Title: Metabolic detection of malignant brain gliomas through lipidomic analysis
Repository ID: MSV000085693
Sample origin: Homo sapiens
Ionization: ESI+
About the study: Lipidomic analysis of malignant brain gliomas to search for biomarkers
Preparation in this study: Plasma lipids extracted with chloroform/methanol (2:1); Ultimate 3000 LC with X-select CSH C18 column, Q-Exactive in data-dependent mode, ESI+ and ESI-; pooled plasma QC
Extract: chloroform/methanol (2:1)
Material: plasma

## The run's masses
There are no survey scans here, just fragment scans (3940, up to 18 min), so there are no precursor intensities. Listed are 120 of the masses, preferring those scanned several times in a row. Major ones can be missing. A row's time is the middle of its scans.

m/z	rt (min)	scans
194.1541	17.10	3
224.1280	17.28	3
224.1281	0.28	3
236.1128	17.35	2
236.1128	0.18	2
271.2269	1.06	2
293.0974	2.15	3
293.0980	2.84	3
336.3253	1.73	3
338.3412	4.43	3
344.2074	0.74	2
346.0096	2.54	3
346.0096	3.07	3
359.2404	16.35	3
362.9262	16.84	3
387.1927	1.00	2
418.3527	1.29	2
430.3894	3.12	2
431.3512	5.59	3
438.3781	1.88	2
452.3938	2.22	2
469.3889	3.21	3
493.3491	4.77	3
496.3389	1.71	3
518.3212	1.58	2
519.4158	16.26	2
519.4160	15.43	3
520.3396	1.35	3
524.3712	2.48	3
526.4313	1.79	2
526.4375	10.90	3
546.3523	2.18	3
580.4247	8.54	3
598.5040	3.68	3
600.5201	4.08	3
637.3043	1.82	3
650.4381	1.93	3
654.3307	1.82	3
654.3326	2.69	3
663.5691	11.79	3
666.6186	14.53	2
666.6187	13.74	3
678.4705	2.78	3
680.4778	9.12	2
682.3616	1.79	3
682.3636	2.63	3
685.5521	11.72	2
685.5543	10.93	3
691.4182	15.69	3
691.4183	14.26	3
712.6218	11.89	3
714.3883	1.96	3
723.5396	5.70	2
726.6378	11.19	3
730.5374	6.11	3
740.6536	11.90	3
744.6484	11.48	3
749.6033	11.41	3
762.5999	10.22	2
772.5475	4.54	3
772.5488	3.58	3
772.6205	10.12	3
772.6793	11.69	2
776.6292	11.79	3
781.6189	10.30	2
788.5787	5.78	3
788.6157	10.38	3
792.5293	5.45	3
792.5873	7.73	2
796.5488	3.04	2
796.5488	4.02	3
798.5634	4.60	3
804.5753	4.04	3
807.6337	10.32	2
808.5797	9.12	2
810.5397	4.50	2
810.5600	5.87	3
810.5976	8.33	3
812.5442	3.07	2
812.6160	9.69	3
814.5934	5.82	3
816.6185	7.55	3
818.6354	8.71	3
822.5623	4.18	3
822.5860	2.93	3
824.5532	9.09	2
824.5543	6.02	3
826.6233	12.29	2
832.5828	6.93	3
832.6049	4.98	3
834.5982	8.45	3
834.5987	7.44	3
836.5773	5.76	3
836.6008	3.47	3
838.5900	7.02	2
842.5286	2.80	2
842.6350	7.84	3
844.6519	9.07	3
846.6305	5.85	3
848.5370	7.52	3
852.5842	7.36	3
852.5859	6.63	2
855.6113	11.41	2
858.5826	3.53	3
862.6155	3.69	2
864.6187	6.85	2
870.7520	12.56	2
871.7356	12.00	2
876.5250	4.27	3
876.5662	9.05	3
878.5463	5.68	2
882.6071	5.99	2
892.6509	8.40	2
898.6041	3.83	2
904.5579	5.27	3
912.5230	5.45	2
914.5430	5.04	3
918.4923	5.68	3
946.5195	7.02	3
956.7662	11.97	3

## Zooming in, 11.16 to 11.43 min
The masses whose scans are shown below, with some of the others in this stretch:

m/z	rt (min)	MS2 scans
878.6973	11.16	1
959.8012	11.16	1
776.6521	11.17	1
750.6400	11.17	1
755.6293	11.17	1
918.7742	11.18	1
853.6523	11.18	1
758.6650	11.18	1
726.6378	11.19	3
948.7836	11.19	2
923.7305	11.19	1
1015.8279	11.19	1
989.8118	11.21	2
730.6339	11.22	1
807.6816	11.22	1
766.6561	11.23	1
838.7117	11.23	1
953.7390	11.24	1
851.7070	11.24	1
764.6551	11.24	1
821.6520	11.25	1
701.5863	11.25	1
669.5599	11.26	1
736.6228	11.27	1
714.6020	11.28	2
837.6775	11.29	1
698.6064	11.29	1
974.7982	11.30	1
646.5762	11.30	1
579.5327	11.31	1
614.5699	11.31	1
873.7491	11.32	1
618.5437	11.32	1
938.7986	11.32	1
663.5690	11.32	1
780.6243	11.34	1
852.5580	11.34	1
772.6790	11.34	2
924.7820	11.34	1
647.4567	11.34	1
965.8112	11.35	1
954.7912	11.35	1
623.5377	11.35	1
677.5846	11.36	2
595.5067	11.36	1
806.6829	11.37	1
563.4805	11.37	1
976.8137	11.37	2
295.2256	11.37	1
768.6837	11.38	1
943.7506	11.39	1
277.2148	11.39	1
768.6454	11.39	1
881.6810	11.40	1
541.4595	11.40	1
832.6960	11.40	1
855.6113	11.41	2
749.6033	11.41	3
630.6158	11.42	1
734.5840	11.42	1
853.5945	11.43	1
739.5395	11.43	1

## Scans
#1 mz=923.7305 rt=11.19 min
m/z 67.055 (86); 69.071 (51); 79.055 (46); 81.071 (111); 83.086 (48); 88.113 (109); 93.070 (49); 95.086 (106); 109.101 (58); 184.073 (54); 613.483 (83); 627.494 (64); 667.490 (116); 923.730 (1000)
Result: Fragments with one fitting formula: 109.101 C8H13+, 95.086 C7H11+, 93.070 C7H9+, 88.113 C5H14N+, 83.086 C6H11+, 81.071 C6H9+, 79.055 C6H7+, 69.071 C5H9+, 67.055 C5H7+. No confident formula. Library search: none.

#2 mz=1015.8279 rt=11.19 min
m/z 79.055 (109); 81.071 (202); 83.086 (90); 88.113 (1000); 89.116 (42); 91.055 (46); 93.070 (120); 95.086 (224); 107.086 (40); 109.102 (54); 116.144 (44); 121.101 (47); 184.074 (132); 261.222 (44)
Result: Fragments with one fitting formula: 109.102 C8H13+, 95.086 C7H11+, 93.070 C7H9+, 88.113 C5H14N+, 83.086 C6H11+, 81.071 C6H9+, 79.055 C6H7+. No confident formula. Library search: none.

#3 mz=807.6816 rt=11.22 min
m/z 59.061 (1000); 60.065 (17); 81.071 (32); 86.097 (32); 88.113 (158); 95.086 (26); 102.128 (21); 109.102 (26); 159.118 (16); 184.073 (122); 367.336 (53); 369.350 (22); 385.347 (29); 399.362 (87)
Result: Fragments with one fitting formula: 88.113 C5H14N+, 59.061 C2H7N2+. No confident formula. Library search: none.

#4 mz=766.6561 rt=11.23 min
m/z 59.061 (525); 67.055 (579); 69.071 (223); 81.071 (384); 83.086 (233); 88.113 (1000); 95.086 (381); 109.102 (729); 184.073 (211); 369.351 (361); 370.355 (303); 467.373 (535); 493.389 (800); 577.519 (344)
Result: Composition C46H88NO7+; not identified further. Confidence 0.91. Likely class: Glycerolipids. A better scan would help confirm this.
Assigned peaks:
- 67.055 C5H7+
- 69.071 C5H9+
- 81.071 C6H9+
- 83.086 C6H11+
- 95.086 C7H11+
- 109.102 C8H13+
- 369.351 C27H45+
- 467.373 C28H51O5+
- 493.389 C30H53O5+
- 577.519 C37H69O4+ loss of C9H19NO3

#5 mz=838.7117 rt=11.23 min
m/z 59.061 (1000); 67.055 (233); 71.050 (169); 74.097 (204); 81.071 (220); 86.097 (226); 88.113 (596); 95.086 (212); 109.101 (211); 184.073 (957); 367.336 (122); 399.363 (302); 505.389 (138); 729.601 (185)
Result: Fragments with one fitting formula: 109.101 C8H13+, 95.086 C7H11+, 88.113 C5H14N+, 86.097 C5H12N+, 81.071 C6H9+, 74.097 C4H12N+, 71.050 C4H7O+, 67.055 C5H7+, 59.061 C2H7N2+. No confident formula. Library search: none.

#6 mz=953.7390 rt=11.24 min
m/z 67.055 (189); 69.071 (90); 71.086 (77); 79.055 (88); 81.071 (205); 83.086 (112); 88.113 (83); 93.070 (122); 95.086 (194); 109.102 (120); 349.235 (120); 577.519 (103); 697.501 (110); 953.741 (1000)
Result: Fragments with one fitting formula: 109.102 C8H13+, 95.086 C7H11+, 93.070 C7H9+, 88.113 C5H14N+, 83.086 C6H11+, 81.071 C6H9+, 79.055 C6H7+, 71.086 C5H11+, 69.071 C5H9+, 67.055 C5H7+. No confident formula. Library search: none.

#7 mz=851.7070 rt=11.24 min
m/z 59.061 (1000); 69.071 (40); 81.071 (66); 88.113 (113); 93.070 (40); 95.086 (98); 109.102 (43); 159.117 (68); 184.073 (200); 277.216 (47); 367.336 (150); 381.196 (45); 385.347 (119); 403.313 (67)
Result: Ion formula probably C50H95N2O8+. Another ion of the same compound would help confirm this. Confidence 0.74.
Assigned peaks:
- 59.061 C2H7N2+
- 81.071 C6H9+
- 88.113 C5H14N+
- 95.086 C7H11+
- 109.102 C8H13+
- 159.117 C12H15+
- 277.216 C18H29O2+
- 367.336 C27H43+
- 385.347 C27H45O+
- 403.313 C28H39N2+

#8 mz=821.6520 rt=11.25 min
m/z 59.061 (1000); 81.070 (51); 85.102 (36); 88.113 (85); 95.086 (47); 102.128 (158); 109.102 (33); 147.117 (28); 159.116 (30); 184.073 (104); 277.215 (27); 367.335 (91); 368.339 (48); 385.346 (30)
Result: Fragments with one fitting formula: 102.128 C6H16N+, 88.113 C5H14N+, 81.070 C6H9+, 59.061 C2H7N2+. No confident formula. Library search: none.

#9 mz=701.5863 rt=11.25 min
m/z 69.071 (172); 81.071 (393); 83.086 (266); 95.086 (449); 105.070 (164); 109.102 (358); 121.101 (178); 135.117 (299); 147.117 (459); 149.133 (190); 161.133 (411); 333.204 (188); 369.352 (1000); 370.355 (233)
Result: Fragments with one fitting formula: 161.133 C12H17+, 149.133 C11H17+, 147.117 C11H15+, 135.117 C10H15+, 121.101 C9H13+, 109.102 C8H13+, 105.070 C8H9+, 95.086 C7H11+, 83.086 C6H11+, 81.071 C6H9+, 69.071 C5H9+. Formula candidates: C48H77O3+, score 0.31. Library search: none.

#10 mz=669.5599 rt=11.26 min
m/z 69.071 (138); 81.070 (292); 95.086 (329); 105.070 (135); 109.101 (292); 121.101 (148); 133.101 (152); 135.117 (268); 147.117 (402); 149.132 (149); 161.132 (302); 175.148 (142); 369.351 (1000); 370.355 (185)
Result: Fragments with one fitting formula: 161.132 C12H17+, 149.132 C11H17+, 147.117 C11H15+, 135.117 C10H15+, 133.101 C10H13+, 121.101 C9H13+, 109.101 C8H13+, 105.070 C8H9+, 95.086 C7H11+, 81.070 C6H9+, 69.071 C5H9+. Formula candidates: C47H73O2+, score 0.38. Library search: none.

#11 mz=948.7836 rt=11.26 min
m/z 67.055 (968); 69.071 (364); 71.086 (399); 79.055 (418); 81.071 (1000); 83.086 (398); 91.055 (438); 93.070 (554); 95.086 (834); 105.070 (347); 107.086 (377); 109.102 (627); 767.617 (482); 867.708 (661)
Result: Ion formula probably C57H106NO9+. Another ion of the same compound would help confirm this. Confidence 0.57.
Assigned peaks:
- 67.055 C5H7+
- 69.071 C5H9+
- 71.086 C5H11+
- 79.055 C6H7+
- 81.071 C6H9+
- 83.086 C6H11+
- 91.055 C7H7+
- 93.070 C7H9+
- 95.086 C7H11+
- 105.070 C8H9+
- 107.086 C8H11+
- 109.102 C8H13+
- 867.708 C55H95O7+

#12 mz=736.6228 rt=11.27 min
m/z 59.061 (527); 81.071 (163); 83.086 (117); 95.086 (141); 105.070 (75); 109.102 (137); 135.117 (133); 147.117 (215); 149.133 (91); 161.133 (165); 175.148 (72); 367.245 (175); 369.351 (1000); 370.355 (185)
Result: C48H82NO4+; most likely C48H78O4 as [M+NH4]+. No structure assigned. Confidence 0.71.
Assigned peaks:
- 81.071 C6H9+
- 83.086 C6H11+
- 95.086 C7H11+
- 105.070 C8H9+
- 109.102 C8H13+
- 135.117 C10H15+
- 147.117 C11H15+
- 149.133 C11H17+
- 161.133 C12H17+
- 175.148 C13H19+
- 367.245 C28H31+
- 369.351 C27H45+

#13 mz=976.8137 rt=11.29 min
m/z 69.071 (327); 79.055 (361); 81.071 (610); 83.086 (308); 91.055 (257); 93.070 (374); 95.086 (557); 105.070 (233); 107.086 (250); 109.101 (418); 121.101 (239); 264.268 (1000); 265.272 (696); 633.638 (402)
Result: Fragments with one fitting formula: 121.101 C9H13+, 109.101 C8H13+, 107.086 C8H11+, 105.070 C8H9+, 95.086 C7H11+, 93.070 C7H9+, 91.055 C7H7+, 83.086 C6H11+, 81.071 C6H9+, 79.055 C6H7+, 69.071 C5H9+. No confident formula. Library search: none.

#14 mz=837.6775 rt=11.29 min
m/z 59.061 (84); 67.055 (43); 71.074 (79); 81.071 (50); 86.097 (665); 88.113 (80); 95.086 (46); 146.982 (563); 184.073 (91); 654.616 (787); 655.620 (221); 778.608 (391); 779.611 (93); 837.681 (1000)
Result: C47H95N2NaO6P+; most likely C47H95N2O6P as [M+Na]+. No structure assigned. Confidence 0.87. Likely class: Sphingolipids.
Assigned peaks:
- 59.061 C2H7N2+
- 67.055 C5H7+
- 81.071 C6H9+
- 86.097 C5H12N+
- 88.113 C5H14N+
- 95.086 C7H11+
- 146.982 C2H5NaO4P+
- 778.608 C44H86NNaO6P+ loss of C3H9N
- 837.681 C47H95N2NaO6P+ (precursor)

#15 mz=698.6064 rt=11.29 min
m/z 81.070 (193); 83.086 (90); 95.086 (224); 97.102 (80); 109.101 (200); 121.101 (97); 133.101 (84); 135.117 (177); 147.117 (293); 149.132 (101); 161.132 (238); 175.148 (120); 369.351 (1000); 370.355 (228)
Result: C45H80NO4+; most likely C45H76O4 as [M+NH4]+. No structure assigned. Confidence 0.80.
Assigned peaks:
- 81.070 C6H9+
- 83.086 C6H11+
- 95.086 C7H11+
- 97.102 C7H13+
- 109.101 C8H13+
- 121.101 C9H13+
- 133.101 C10H13+
- 135.117 C10H15+
- 147.117 C11H15+
- 149.132 C11H17+
- 161.132 C12H17+
- 175.148 C13H19+
- 369.351 C27H45+

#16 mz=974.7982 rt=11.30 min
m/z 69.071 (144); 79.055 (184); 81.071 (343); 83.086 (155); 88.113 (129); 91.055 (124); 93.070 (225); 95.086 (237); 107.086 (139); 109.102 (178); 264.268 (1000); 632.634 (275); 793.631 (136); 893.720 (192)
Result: Fragments with one fitting formula: 109.102 C8H13+, 107.086 C8H11+, 95.086 C7H11+, 93.070 C7H9+, 91.055 C7H7+, 88.113 C5H14N+, 83.086 C6H11+, 81.071 C6H9+, 79.055 C6H7+, 69.071 C5H9+. No confident formula. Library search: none.

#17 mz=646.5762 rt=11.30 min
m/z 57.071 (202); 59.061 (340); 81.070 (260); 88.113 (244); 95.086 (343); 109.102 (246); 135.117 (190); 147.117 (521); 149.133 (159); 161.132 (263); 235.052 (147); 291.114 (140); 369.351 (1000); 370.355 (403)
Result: Ion formula probably C41H76NO4+. Confidence 0.83.
Assigned peaks:
- 57.071 C4H9+
- 81.070 C6H9+
- 95.086 C7H11+
- 109.102 C8H13+
- 135.117 C10H15+
- 147.117 C11H15+
- 149.133 C11H17+
- 161.132 C12H17+
- 369.351 C27H45+

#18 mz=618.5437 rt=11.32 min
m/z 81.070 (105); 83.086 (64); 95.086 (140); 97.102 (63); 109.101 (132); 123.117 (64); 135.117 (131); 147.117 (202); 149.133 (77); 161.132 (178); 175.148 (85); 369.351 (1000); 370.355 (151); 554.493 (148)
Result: Ion formula probably C39H72NO4+. Confidence 0.78.
Assigned peaks:
- 81.070 C6H9+
- 83.086 C6H11+
- 95.086 C7H11+
- 97.102 C7H13+
- 109.101 C8H13+
- 123.117 C9H15+
- 135.117 C10H15+
- 147.117 C11H15+
- 149.133 C11H17+
- 161.132 C12H17+
- 175.148 C13H19+
- 369.351 C27H45+
- 554.493 C37H64NO2+

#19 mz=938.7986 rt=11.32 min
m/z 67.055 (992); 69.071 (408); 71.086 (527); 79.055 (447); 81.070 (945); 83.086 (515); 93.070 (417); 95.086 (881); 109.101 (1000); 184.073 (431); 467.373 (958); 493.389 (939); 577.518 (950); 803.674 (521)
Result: Fragments with one fitting formula: 109.101 C8H13+, 95.086 C7H11+, 93.070 C7H9+, 83.086 C6H11+, 81.070 C6H9+, 79.055 C6H7+, 71.086 C5H11+, 69.071 C5H9+, 67.055 C5H7+. No confident formula. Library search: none.

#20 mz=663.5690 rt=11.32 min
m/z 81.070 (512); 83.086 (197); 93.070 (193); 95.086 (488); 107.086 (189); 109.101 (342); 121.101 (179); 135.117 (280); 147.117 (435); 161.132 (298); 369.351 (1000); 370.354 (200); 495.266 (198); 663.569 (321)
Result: Elutes with scan 15, and the two masses fit one molecule, C45H76O4, as [M+NH4]+ there and [M+H-H2O]+ here. The ion is then C45H75O3+.
Assigned peaks:
- 81.070 C6H9+
- 83.086 C6H11+
- 93.070 C7H9+
- 95.086 C7H11+
- 107.086 C8H11+
- 109.101 C8H13+
- 121.101 C9H13+
- 135.117 C10H15+
- 147.117 C11H15+
- 161.132 C12H17+
- 369.351 C27H45+
- 663.569 C45H75O3+ (precursor)

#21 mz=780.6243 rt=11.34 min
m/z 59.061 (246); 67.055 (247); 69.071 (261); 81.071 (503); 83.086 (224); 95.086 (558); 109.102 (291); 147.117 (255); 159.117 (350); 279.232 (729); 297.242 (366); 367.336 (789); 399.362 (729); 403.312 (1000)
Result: Fragments with one fitting formula: 159.117 C12H15+, 147.117 C11H15+, 109.102 C8H13+, 95.086 C7H11+, 83.086 C6H11+, 81.071 C6H9+, 69.071 C5H9+, 67.055 C5H7+, 59.061 C2H7N2+. No confident formula. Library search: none.

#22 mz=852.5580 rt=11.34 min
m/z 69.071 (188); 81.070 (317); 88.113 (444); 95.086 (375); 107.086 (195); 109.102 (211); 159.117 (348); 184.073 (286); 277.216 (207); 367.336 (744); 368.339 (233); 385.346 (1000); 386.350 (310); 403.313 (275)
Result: Fragments with one fitting formula: 159.117 C12H15+, 109.102 C8H13+, 107.086 C8H11+, 95.086 C7H11+, 88.113 C5H14N+, 81.070 C6H9+, 69.071 C5H9+. No confident formula. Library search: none.

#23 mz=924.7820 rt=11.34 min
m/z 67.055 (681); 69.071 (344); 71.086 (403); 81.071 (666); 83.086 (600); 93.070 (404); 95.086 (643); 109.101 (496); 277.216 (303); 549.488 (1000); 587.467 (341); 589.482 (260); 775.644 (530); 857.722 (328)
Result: Fragments with one fitting formula: 109.101 C8H13+, 95.086 C7H11+, 93.070 C7H9+, 83.086 C6H11+, 81.071 C6H9+, 71.086 C5H11+, 69.071 C5H9+, 67.055 C5H7+. No confident formula. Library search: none.

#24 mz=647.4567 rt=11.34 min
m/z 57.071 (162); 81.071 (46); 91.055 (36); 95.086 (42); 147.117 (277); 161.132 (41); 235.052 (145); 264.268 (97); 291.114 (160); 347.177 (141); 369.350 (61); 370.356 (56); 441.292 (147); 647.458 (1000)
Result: C42H64O3P+; most likely C42H63O3P as [M+H]+. No structure assigned. Confidence 0.89. Likely class: Benzene and substituted derivatives.
Assigned peaks:
- 57.071 C4H9+
- 81.071 C6H9+
- 91.055 C7H7+
- 95.086 C7H11+
- 147.117 C11H15+
- 161.132 C12H17+
- 235.052 C12H12O3P+
- 291.114 C16H20O3P+
- 347.177 C20H28O3P+
- 369.350 C27H45+
- 647.458 C42H64O3P+ (precursor)

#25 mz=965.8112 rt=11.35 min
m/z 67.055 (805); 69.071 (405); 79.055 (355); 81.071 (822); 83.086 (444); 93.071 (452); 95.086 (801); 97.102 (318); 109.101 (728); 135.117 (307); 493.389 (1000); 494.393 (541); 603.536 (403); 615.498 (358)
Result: Fragments with one fitting formula: 135.117 C10H15+, 109.101 C8H13+, 97.102 C7H13+, 95.086 C7H11+, 93.071 C7H9+, 83.086 C6H11+, 81.071 C6H9+, 79.055 C6H7+, 69.071 C5H9+, 67.055 C5H7+. No confident formula. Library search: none.

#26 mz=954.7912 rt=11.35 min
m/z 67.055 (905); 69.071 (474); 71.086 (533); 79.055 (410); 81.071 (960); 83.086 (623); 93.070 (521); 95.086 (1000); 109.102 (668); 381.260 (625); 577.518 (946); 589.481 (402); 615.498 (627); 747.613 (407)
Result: Fragments with one fitting formula: 109.102 C8H13+, 95.086 C7H11+, 93.070 C7H9+, 83.086 C6H11+, 81.071 C6H9+, 79.055 C6H7+, 71.086 C5H11+, 69.071 C5H9+, 67.055 C5H7+. No confident formula. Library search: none.

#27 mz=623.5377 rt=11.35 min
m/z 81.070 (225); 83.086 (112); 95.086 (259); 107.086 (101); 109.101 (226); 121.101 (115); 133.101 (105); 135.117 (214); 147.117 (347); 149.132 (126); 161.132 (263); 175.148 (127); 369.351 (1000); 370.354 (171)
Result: A weak lead: CE 15:2;O, C42H70O3, [M+H]+. Confidence 0.53.
Assigned peaks:
- 81.070 C6H9+
- 83.086 C6H11+
- 95.086 C7H11+
- 107.086 C8H11+
- 109.101 C8H13+
- 121.101 C9H13+
- 133.101 C10H13+
- 135.117 C10H15+
- 147.117 C11H15+
- 149.132 C11H17+
- 161.132 C12H17+
- 175.148 C13H19+
- 369.351 C27H45+

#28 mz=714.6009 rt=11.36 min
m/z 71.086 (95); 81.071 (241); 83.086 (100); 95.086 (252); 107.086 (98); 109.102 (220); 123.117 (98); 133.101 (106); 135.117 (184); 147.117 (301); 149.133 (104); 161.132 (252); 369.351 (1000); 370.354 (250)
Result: A weak lead: CE 18:2;O3, C45H76O5, [M+NH4]+. Confidence 0.51.
Assigned peaks:
- 71.086 C5H11+
- 81.071 C6H9+
- 83.086 C6H11+
- 95.086 C7H11+
- 107.086 C8H11+
- 109.102 C8H13+
- 123.117 C9H15+
- 133.101 C10H13+
- 135.117 C10H15+
- 147.117 C11H15+
- 149.133 C11H17+
- 161.132 C12H17+
- 369.351 C27H45+

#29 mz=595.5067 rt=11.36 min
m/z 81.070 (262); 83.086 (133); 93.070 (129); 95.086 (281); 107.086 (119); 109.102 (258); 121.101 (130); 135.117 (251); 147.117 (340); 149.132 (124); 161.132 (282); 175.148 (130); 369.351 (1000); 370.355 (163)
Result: Formula candidates: C40H67O3+, score 0.62. Top candidate: [M+H]+ of C40H66O3. Under C40H67O3+: assigned ions: 369.351 C27H45+, 175.148 C13H19+, 161.132 C12H17+, 149.132 C11H17+, 147.117 C11H15+, 135.117 C10H15+, 121.101 C9H13+, 109.102 C8H13+, 107.086 C8H11+, 95.086 C7H11+, 93.070 C7H9+, 83.086 C6H11+, 81.070 C6H9+. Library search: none.

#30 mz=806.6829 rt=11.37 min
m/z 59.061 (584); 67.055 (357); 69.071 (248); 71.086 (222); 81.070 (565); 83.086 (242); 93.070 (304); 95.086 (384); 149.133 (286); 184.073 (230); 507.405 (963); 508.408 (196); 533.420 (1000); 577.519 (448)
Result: Fragments with one fitting formula: 149.133 C11H17+, 95.086 C7H11+, 93.070 C7H9+, 83.086 C6H11+, 81.070 C6H9+, 71.086 C5H11+, 69.071 C5H9+, 67.055 C5H7+, 59.061 C2H7N2+. No confident formula. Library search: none.

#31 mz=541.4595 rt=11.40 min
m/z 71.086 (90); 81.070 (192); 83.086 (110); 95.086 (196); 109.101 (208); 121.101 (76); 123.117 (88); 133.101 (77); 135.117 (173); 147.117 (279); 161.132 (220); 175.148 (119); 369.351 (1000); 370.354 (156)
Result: C36H61O3+; most likely C36H60O3 as [M+H]+. No structure assigned. Confidence 0.95. Likely class: Steroids and steroid derivatives.
Assigned peaks:
- 71.086 C5H11+
- 81.070 C6H9+
- 83.086 C6H11+
- 95.086 C7H11+
- 109.101 C8H13+
- 121.101 C9H13+
- 123.117 C9H15+
- 133.101 C10H13+
- 135.117 C10H15+
- 147.117 C11H15+
- 161.132 C12H17+
- 175.148 C13H19+
- 369.351 C27H45+ loss of C9H16O3
Ranked candidates for C36H60O3 [M+H]+:
- CC(=O)CCCCCCC(=O)OC1CCC2(C)C(=CCC3C2CCC2(C)C(C(C)CCCC(C)C)CCC32)C1, p=0.16
- CC(C)CCCC(C)C1CCC2C3CC=C4CC(OC(=O)CCCCCCCC=O)CCC4(C)C3CCC12C, p=0.11
- CC(C)CCCC(C)C1CCC2C3CC=C4CC(OC(=O)CCC(=O)CC(C)(C)C)CCC4(C)C3CCC12C, p=0.05
- other, p=0.68

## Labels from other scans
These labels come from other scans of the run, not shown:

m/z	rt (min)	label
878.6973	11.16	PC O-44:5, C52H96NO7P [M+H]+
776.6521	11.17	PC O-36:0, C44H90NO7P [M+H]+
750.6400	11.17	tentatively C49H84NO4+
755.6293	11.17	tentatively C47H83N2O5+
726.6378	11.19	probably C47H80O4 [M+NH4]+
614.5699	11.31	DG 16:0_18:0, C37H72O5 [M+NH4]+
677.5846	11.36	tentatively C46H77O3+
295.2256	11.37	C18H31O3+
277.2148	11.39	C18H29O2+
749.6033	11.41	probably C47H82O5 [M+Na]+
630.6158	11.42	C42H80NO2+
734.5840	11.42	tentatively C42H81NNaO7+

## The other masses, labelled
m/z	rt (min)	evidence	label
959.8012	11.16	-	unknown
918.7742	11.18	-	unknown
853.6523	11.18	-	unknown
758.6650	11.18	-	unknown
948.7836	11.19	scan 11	tentatively C57H106NO9+
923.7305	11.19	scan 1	unknown
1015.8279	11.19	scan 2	unknown
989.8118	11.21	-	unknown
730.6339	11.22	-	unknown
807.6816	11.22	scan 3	unknown
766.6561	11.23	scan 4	probably C46H88NO7+, in a PEG-type series, so probably a contaminant
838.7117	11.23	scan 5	unknown
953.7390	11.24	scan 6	unknown
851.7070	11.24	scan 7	tentatively C50H95N2O8+
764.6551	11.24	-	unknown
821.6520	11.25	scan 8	unknown
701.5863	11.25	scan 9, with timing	probably [M+H-H2O]+ of the molecule that gives 736.6228 (C48H78O4)
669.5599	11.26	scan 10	unknown
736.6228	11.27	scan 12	probably C48H78O4 [M+NH4]+
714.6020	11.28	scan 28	tentatively CE 18:2;O3, C45H76O5 [M+NH4]+
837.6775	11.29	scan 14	probably C47H95N2O6P [M+Na]+
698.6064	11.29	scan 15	probably C45H76O4 [M+NH4]+
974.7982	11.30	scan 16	unknown
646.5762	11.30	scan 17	tentatively C41H76NO4+
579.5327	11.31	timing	probably [M+H-H2O]+ of the molecule that gives 614.5699 (DG 16:0_18:0)
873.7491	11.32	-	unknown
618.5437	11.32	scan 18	tentatively C39H72NO4+
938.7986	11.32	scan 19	unknown
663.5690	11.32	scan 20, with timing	probably [M+H-H2O]+ of the molecule that gives 698.6064 (C45H76O4)
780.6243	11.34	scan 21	unknown
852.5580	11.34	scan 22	unknown
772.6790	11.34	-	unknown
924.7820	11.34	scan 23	unknown
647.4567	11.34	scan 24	probably C42H63O3P [M+H]+
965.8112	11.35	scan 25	unknown
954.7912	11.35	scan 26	unknown
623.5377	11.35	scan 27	tentatively CE 15:2;O, C42H70O3 [M+H]+
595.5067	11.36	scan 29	unknown
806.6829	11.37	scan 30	unknown
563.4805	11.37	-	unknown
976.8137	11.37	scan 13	unknown
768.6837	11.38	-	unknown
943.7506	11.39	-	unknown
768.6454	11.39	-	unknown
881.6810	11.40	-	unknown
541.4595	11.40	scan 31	probably C36H60O3 [M+H]+
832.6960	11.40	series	probably an ethoxylated polymer, in a series with steps of C2H4O
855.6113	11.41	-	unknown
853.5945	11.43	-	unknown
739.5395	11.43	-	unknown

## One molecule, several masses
- At 11.27 min, 2 masses probably come from one molecule, C48H78O4: 736.6228 [M+NH4]+ and 701.5863 [M+H-H2O]+.
- At 11.29 min, 2 masses probably come from one molecule, C45H76O4: 698.6064 [M+NH4]+ and 663.5690 [M+H-H2O]+.
- At 11.31 min, 2 masses probably come from one molecule, DG 16:0_18:0 (C37H72O5): 614.5699 [M+NH4]+ and 579.5327 [M+H-H2O]+.